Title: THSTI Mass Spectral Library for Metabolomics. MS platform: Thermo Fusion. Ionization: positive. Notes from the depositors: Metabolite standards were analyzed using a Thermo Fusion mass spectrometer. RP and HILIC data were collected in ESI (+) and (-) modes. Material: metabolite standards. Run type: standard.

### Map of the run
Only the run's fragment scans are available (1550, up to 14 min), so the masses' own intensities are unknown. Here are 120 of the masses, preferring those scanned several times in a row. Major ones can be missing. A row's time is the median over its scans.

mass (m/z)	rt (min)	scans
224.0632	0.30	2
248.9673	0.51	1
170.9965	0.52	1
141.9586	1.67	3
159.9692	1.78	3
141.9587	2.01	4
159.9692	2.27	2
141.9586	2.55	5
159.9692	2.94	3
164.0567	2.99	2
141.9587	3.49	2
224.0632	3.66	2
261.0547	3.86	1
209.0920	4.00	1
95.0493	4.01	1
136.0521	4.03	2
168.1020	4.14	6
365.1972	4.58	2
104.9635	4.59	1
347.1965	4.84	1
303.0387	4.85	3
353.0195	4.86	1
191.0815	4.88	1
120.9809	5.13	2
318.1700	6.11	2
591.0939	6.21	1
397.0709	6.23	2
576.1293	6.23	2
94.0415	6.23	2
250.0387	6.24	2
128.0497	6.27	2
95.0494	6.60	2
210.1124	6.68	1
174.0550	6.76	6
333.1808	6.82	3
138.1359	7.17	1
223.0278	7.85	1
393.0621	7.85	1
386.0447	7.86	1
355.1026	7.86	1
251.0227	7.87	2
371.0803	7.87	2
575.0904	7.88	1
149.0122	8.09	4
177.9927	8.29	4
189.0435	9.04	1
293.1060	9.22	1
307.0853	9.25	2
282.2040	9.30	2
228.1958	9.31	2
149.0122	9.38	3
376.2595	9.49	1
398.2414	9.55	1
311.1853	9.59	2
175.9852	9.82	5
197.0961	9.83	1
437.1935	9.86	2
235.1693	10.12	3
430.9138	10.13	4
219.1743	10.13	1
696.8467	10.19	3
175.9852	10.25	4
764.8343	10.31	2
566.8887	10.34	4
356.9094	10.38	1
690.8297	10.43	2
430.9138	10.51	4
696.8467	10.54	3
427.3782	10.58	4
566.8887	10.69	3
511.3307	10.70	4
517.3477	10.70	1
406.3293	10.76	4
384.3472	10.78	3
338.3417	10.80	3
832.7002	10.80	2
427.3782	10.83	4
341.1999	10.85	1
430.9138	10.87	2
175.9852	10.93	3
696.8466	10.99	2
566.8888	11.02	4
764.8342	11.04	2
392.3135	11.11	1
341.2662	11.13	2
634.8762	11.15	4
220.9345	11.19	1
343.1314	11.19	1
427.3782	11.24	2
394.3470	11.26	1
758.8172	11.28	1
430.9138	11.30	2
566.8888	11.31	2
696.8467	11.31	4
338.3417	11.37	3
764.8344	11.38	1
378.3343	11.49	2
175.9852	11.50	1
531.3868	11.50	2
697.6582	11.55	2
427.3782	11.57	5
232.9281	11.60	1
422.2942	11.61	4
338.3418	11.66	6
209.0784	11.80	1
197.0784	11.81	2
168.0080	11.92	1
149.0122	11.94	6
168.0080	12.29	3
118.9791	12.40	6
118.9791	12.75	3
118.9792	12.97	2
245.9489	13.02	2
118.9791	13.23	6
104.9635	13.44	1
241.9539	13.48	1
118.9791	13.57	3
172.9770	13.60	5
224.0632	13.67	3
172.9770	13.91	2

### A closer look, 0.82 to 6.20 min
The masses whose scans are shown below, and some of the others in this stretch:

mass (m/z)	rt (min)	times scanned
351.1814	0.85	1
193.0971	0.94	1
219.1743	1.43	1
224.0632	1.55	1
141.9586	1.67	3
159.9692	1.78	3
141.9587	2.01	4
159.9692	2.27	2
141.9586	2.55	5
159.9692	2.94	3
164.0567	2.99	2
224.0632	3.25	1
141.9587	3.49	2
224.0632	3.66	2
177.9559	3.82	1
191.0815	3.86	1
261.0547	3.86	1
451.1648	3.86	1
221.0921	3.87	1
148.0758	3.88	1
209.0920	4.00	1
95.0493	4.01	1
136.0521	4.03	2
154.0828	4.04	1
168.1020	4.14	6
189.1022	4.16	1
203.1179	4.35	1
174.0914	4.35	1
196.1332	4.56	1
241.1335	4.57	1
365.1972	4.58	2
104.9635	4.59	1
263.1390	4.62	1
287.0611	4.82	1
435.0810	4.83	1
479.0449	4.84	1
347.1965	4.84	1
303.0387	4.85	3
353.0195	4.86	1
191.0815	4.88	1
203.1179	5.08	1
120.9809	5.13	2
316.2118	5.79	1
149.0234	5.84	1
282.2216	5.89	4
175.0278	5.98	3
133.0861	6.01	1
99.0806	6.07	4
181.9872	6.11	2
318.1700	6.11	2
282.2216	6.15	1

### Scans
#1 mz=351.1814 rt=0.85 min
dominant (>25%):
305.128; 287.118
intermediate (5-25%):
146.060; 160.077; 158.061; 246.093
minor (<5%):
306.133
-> C20H23N4O2+; most likely C20H22N4O2 as [M+H]+. No structure assigned. (p = 0.96). Likely class: Indoles and derivatives.
Peaks:
  146.060 = C9H8NO+
  158.061 = C10H8NO+
  160.077 = C10H10NO+
  287.118 = C19H15N2O+
  305.128 = C19H17N2O2+
Chance of each structure for C20H22N4O2 [M+H]+:
  NCCc1c[nH]c2ccc(O)c(-c3c(O)ccc4[nH]cc(CCN)c34)c12 (35%)
  NCCc1cn(-c2c(O)ccc3[nH]cc(CCN)c23)c2ccc(O)cc12 (8%)
  NCCc1c(-c2c(O)ccc3[nH]cc(CCN)c23)[nH]c2ccc(O)cc12 (6%)
  other (51%)

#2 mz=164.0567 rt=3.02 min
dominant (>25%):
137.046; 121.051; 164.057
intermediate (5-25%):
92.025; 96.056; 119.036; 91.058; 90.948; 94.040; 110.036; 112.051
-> Neutral formula C6H5N5O ([M+H]+); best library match Pterin, SMILES N=c1nc(O)c2nccnc2[nH]1. (Pteridines and derivatives).
Peaks:
  92.025 = C4H2N3+
  94.040 = C4H4N3+
  96.056 = C4H6N3+
  110.036 = C4H4N3O+
  119.036 = C5H3N4+
  121.051 = C5H5N4+
  137.046 = C5H5N4O+
  164.057 = C6H6N5O+ (precursor)

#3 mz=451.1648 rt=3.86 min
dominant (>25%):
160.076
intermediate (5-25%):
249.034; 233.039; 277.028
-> Small ions: 160.076 C10H10NO+. Formula candidates: C20H27N4O6S+, score 0.18.

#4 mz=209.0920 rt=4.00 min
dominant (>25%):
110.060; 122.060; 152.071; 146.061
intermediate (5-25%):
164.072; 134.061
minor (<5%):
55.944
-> C10H13N2O3+; most likely C10H12N2O3 as [M+H]+. No structure assigned. (p = 0.88).
Peaks:
  110.060 = C6H8NO+
  122.060 = C7H8NO+
  134.061 = C8H8NO+
  146.061 = C9H8NO+
  152.071 = C8H10NO2+
  164.072 = C9H10NO2+

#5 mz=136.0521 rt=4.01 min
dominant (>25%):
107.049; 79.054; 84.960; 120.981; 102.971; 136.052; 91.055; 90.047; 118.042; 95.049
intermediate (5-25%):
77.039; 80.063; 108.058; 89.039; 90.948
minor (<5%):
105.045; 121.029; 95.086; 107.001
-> Losses from the precursor: H2O to 118.042, CO to 108.058, CH2O2 to 90.047. Small ions: 107.049 C7H7O+, 95.049 C6H7O+, 91.055 C7H7+, 79.054 C6H7+, 77.039 C6H5+. Possible markers: 91.055 (benzyl or tropylium).

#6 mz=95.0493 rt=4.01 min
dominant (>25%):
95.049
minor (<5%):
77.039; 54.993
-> Ion formula C6H7O+; adduct and structure open. May be an in-source fragment. (p = 0.94).
Peaks:
  77.039 = C6H5+
  95.049 = C6H7O+ (precursor)

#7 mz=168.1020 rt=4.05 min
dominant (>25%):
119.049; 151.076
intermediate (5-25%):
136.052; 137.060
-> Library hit: 3-methoxytyramine; C9H13NO2; [M+H]+; COc1cc(CCN)ccc1O. Stereochemistry is not determined. Compound class: Phenols.
Peaks:
  119.049 = C8H7O+
  136.052 = C8H8O2+•
  151.076 = C9H11O2+

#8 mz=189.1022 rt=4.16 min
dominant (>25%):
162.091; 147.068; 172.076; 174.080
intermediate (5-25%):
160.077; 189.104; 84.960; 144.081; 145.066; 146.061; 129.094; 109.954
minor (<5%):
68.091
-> Ion formula C11H13N2O+; adduct and structure open. (p = 1.00).
Peaks:
  144.081 = C10H10N+
  145.066 = C10H9O+
  146.061 = C9H8NO+
  147.068 = C9H9NO+•
  160.077 = C10H10NO+
  162.091 = C10H12NO+
  172.076 = C11H10NO+
  174.080 = C10H10N2O+•
  189.104 = C11H13N2O+ (precursor)

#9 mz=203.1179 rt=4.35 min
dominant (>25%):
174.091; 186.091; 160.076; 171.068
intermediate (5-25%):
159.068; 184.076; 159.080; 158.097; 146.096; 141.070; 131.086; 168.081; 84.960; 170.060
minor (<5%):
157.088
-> C12H15N2O+; most likely C12H14N2O as [M+H]+. No structure assigned. (p = 0.97).
Peaks:
  131.086 = C10H11+
  141.070 = C11H9+
  146.096 = C10H12N+
  158.097 = C11H12N+
  159.068 = C10H9NO+•
  159.080 = C11H11O+
  160.076 = C10H10NO+
  168.081 = C12H10N+
  171.068 = C11H9NO+•
  174.091 = C11H12NO+
  186.091 = C12H12NO+
Chance of each structure for C12H14N2O [M+H]+:
  1-methyl-2,3,4,9-tetrahydro-1H-pyrido[3,4-b]indol-6-ol, CC1NCCc2c1[nH]c1ccc(O)cc21 (24%)
  Tetrahydroharmol, CC1NCCc2c1[nH]c1cc(O)ccc21 (13%)
  1,2,3,4,5,6-hexahydroazepino[4,5-b]indol-10-ol, Oc1cccc2[nH]c3c(c12)CCNCC3 (3%)
  other (60%)

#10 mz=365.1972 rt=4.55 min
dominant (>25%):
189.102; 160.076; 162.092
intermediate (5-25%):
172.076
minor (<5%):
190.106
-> C21H25N4O2+; most likely C21H24N4O2 as [M+H]+. No structure assigned. (p = 0.96). Likely class: Indoles and derivatives.
Peaks:
  160.076 = C10H10NO+
  162.092 = C10H12NO+
  172.076 = C11H10NO+
  189.102 = C11H13N2O+

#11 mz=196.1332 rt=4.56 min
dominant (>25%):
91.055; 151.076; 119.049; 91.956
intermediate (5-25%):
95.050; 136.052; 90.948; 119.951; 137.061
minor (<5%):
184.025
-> Ion formula C11H18NO2+; adduct and structure open. (p = 1.00). Likely class: Phenols.
Peaks:
  91.055 = C7H7+
  95.050 = C6H7O+
  119.049 = C8H7O+
  137.061 = C8H9O2+
  151.076 = C9H11O2+

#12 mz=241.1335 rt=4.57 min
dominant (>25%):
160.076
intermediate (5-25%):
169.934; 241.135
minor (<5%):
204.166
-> C15H17N2O+; most likely C15H16N2O as [M+H]+. No structure assigned. (p = 0.89).
Peaks:
  160.076 = C10H10NO+
  241.135 = C15H17N2O+ (precursor)

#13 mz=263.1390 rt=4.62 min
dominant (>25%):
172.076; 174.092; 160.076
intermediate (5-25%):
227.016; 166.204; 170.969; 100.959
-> Tentative composition C14H19N2O3+. (p = 0.68).
Peaks:
  160.076 = C10H10NO+
  172.076 = C11H10NO+
  174.092 = C11H12NO+

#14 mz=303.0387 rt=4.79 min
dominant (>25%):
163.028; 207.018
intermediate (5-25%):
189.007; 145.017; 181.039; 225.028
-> Reads as metal adduct ion. (p = 0.71)

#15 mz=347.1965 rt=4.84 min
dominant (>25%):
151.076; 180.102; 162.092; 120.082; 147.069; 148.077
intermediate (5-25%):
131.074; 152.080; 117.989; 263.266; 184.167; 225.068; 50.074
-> Tentative composition C19H27N2O4+. (p = 0.61).
Peaks:
  120.082 = C8H10N+
  147.069 = C9H9NO+•
  148.077 = C9H10NO+
  151.076 = C9H11O2+
  162.092 = C10H12NO+
  180.102 = C10H14NO2+

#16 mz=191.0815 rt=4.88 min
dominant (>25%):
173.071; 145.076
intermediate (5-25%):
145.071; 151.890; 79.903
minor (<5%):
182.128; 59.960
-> Tentatively Procodazole, O=C(O)CCc1nc2ccccc2[nH]1 (C10H10N2O2, [M+H]+). (p = 0.66).
Peaks:
  145.076 = C9H9N2+
  173.071 = C10H9N2O+
Chance of each structure for C10H10N2O2 [M+H]+:
  Procodazole, O=C(O)CCc1nc2ccccc2[nH]1 (66%)
  other (34%)

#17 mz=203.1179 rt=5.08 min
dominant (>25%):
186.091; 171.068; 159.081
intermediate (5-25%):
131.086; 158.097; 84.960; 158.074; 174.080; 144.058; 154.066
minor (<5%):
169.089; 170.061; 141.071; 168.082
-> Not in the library, but it fragments like 5-Methyltryptamine (Cc1ccc2[nH]cc(CCN)c2c1) offset by +27.9949 = +CO. Likely C12H14N2O, observed as [M+H]+. Treat the relationship as a lead only.
Peaks:
  131.086 = C10H11+
  141.071 = C11H9+
  158.097 = C11H12N+
  159.081 = C11H11O+
  171.068 = C11H9NO+•
  186.091 = C12H12NO+

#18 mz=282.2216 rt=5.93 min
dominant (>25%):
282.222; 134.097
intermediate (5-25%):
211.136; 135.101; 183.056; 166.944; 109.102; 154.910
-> C20H28N+; most likely C20H27N as [M+H]+. No structure assigned. (p = 0.95). Likely class: Benzene and substituted derivatives.
Peaks:
  109.102 = C8H13+
  134.097 = C9H12N+
  211.136 = C15H17N+•
  282.222 = C20H28N+ (precursor)
Chance of each structure for C20H27N [M+H]+:
  N-phenyl-4-(2,4,4-trimethylpentan-2-yl)aniline, CC(C)(C)CC(C)(C)c1ccc(Nc2ccccc2)cc1 (40%)
  DBDPA, CC(C)(C)c1ccc(Nc2ccc(C(C)(C)C)cc2)cc1 (10%)
  4-(2-methylheptan-2-yl)-N-phenylaniline, CCCCCC(C)(C)c1ccc(Nc2ccccc2)cc1 (6%)
  other (44%)

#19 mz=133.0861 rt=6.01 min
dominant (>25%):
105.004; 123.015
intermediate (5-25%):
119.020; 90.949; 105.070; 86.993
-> Tentative composition C6H13O3+. Much of the strong signal is not assigned to this ion.

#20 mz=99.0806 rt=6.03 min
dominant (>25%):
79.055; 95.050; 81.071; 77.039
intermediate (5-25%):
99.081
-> C6H11O+; most likely C6H10O as [M+H]+. No structure assigned.

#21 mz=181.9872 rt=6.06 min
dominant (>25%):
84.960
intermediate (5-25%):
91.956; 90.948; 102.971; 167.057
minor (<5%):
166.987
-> Reads as inorganic or metal-containing ion. (p = 0.80)

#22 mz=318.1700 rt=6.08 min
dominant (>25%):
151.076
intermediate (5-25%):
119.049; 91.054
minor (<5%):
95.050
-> Ion formula C18H24NO4+; adduct and structure open. (p = 1.00). Likely class: Phenols.
Peaks:
  91.054 = C7H7+
  95.050 = C6H7O+
  119.049 = C8H7O+
  151.076 = C9H11O2+

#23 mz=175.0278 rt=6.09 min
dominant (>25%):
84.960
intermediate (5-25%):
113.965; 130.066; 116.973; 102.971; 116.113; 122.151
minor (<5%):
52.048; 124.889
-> Reads as inorganic or metal-containing ion. This scan alone may not settle the call. (p = 0.78)

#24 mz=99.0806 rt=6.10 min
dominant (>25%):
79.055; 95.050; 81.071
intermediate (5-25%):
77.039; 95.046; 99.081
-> C6H11O+; most likely C6H10O as [M+H]+. No structure assigned.

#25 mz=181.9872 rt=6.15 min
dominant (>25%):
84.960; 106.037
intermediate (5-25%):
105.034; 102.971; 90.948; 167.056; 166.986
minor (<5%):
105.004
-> Reads as inorganic or metal-containing ion. (p = 0.80)

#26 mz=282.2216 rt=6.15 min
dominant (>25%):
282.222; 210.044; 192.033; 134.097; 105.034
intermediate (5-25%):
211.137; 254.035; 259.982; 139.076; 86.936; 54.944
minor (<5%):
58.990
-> Ion formula C20H28N+; adduct and structure open. This scan alone may not settle the call. Much of the strong signal is not assigned to this ion.

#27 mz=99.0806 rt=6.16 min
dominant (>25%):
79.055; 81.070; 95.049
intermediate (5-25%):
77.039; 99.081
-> C6H11O+; most likely C6H10O as [M+H]+. No structure assigned.

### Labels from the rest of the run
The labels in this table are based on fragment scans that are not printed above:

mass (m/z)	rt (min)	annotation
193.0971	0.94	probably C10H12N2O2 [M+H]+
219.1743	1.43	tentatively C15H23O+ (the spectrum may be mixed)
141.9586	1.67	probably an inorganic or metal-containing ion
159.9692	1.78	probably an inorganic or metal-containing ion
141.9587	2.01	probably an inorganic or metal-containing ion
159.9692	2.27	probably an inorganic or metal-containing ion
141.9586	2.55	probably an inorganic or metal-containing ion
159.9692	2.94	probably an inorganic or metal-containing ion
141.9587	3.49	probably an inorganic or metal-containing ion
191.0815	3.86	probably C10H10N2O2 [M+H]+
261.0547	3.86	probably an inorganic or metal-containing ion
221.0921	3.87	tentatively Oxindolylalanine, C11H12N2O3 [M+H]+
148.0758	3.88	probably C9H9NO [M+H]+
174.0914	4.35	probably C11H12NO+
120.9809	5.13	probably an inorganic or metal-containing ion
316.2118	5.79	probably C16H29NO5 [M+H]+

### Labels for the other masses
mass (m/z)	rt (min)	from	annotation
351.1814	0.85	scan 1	probably C20H22N4O2 [M+H]+
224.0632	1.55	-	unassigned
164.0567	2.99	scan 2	putatively Pterin, C6H5N5O [M+H]+
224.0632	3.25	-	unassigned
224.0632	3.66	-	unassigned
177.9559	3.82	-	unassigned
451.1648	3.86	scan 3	unassigned
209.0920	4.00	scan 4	probably C10H12N2O3 [M+H]+
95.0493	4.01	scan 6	probably C6H7O+
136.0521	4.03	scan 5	unassigned
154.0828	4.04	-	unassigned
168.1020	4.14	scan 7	putatively 3-methoxytyramine, C9H13NO2 [M+H]+
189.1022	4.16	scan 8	C11H13N2O+
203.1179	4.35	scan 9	probably C12H14N2O [M+H]+
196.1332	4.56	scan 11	C11H18NO2+
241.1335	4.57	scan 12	probably C15H16N2O [M+H]+
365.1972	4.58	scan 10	probably C21H24N4O2 [M+H]+
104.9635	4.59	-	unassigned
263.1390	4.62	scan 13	tentatively C14H19N2O3+
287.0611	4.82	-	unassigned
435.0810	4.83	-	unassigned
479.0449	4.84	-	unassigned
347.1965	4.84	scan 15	tentatively C19H27N2O4+
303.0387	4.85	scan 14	probably a metal adduct ion
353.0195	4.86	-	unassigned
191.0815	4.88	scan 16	tentatively Procodazole, C10H10N2O2 [M+H]+
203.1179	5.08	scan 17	probably C12H14N2O [M+H]+
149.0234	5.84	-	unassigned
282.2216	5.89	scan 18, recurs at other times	probably C20H27N [M+H]+ (perhaps background, or a peak's tail)
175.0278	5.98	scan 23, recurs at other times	probably an inorganic or metal-containing ion (perhaps background, or a peak's tail)
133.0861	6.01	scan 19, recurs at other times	tentatively C6H13O3+ (the spectrum may be mixed) (perhaps background, or a peak's tail)
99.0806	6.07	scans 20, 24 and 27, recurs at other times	probably C6H10O [M+H]+ (perhaps background, or a peak's tail)
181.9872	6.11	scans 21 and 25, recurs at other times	probably an inorganic or metal-containing ion (perhaps background, or a peak's tail)
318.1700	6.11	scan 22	C18H24NO4+
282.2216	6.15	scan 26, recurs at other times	probably C20H28N+ (the spectrum may be mixed) (perhaps background, or a peak's tail)